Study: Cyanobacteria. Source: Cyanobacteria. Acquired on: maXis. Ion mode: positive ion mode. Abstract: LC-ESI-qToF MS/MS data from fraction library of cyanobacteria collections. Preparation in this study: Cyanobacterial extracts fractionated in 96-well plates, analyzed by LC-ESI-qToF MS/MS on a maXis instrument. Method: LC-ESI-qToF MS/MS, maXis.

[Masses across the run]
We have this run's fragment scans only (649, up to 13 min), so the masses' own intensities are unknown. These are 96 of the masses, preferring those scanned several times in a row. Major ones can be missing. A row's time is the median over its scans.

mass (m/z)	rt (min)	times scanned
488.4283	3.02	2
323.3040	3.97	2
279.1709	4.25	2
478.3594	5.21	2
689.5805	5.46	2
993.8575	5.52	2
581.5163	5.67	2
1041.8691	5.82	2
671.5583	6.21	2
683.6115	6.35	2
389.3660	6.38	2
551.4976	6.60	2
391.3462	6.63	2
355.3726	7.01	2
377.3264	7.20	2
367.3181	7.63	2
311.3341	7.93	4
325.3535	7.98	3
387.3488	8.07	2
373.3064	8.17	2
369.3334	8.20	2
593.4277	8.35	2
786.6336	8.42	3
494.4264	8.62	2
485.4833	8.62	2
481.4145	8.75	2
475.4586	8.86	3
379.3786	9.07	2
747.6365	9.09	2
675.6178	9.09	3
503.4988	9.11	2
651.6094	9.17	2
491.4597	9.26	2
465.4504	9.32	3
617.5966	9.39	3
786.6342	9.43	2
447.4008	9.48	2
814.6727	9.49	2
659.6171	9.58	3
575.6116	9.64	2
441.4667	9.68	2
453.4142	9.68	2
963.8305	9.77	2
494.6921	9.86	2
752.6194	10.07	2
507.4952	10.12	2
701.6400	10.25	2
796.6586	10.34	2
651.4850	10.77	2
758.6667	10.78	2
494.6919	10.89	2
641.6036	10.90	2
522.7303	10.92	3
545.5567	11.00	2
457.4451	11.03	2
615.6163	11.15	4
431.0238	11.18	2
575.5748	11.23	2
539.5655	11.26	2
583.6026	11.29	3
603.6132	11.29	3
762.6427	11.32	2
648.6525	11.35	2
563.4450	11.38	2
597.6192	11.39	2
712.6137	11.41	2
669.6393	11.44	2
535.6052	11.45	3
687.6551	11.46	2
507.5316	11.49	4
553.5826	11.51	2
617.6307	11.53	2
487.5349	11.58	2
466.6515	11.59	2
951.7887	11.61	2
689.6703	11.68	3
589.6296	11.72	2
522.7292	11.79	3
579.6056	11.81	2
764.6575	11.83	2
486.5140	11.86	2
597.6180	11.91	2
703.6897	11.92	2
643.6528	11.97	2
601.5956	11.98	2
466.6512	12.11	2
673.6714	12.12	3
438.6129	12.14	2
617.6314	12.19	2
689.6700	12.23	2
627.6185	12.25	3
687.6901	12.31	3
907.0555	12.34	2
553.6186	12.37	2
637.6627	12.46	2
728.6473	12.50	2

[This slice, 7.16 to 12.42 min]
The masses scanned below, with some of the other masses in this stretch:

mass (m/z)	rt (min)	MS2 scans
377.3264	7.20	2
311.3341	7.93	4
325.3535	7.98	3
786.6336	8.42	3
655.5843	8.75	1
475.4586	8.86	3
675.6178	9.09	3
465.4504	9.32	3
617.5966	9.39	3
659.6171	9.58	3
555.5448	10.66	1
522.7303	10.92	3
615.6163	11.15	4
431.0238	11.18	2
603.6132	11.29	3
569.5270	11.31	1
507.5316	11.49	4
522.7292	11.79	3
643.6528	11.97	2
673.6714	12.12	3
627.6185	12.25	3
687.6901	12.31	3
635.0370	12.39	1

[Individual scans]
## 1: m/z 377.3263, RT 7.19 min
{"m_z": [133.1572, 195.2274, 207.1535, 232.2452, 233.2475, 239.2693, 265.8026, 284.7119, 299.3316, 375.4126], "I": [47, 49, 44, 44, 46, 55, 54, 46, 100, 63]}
Ion formula probably C21H45O5+. Another ion of the same compound would help confirm this.

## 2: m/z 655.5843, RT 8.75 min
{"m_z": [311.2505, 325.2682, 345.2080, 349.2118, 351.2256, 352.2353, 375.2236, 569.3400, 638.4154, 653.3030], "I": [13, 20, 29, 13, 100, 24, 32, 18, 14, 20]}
Ion formula probably C38H80NaO6+. A better scan would help confirm this. Some main peaks are unassigned, so the spectrum may be mixed.

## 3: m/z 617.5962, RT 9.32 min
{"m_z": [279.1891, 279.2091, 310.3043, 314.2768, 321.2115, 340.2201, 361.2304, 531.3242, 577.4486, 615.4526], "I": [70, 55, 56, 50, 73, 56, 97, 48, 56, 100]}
The ion is C38H78N2NaO2+. Another ion of the same compound would help confirm this.

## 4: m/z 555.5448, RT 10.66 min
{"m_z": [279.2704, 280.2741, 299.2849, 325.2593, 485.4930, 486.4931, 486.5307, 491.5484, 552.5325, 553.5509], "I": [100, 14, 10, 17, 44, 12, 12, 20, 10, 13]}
Ion formula probably C34H71N2O3+. Another ion of the same compound would help confirm this. Confidence 0.51.
Peak assignments: 279.2704 C19H35O+; 485.4930 C31H65O3+ loss of C3H6N2; 486.4931 C30H64NO3+ loss of C4H7N

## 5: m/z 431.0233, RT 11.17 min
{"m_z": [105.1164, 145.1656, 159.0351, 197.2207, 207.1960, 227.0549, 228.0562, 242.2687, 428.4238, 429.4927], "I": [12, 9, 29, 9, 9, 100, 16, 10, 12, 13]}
Reads as inorganic or metal-containing ion. A better scan would help confirm this. Confidence 0.66.

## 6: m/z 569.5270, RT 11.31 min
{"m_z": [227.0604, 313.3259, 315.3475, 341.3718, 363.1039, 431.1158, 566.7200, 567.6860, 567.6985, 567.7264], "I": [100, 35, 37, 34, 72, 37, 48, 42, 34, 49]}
Reads as inorganic or metal-containing ion. A better scan would help confirm this. Confidence 0.68.

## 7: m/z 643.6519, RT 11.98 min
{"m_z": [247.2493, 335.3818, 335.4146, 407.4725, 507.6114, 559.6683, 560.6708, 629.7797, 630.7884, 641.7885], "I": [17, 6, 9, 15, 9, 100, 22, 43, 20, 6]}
Reads as inorganic or metal-containing ion. Confidence 0.80.

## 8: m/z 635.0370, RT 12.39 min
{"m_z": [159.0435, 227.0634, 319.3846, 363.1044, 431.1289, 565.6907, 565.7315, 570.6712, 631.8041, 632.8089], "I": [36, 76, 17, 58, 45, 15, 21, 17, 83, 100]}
Reads as inorganic or metal-containing ion. A better scan would help confirm this. Confidence 0.60.

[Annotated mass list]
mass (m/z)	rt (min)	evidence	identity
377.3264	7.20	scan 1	tentatively C21H45O5+
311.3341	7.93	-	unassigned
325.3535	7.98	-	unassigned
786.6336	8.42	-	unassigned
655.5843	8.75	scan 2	tentatively C38H80NaO6+ (the spectrum may be mixed)
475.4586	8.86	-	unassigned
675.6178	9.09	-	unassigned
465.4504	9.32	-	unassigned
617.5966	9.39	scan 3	probably C38H78N2NaO2+
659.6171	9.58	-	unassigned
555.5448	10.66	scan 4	tentatively C34H71N2O3+
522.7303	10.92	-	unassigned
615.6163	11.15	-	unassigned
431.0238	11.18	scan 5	probably an inorganic or metal-containing ion
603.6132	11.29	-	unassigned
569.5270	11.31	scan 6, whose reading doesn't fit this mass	unassigned
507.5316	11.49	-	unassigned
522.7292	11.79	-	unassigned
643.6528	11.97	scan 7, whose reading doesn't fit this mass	unassigned
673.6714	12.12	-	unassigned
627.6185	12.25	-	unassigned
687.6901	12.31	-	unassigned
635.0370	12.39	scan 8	probably an inorganic or metal-containing ion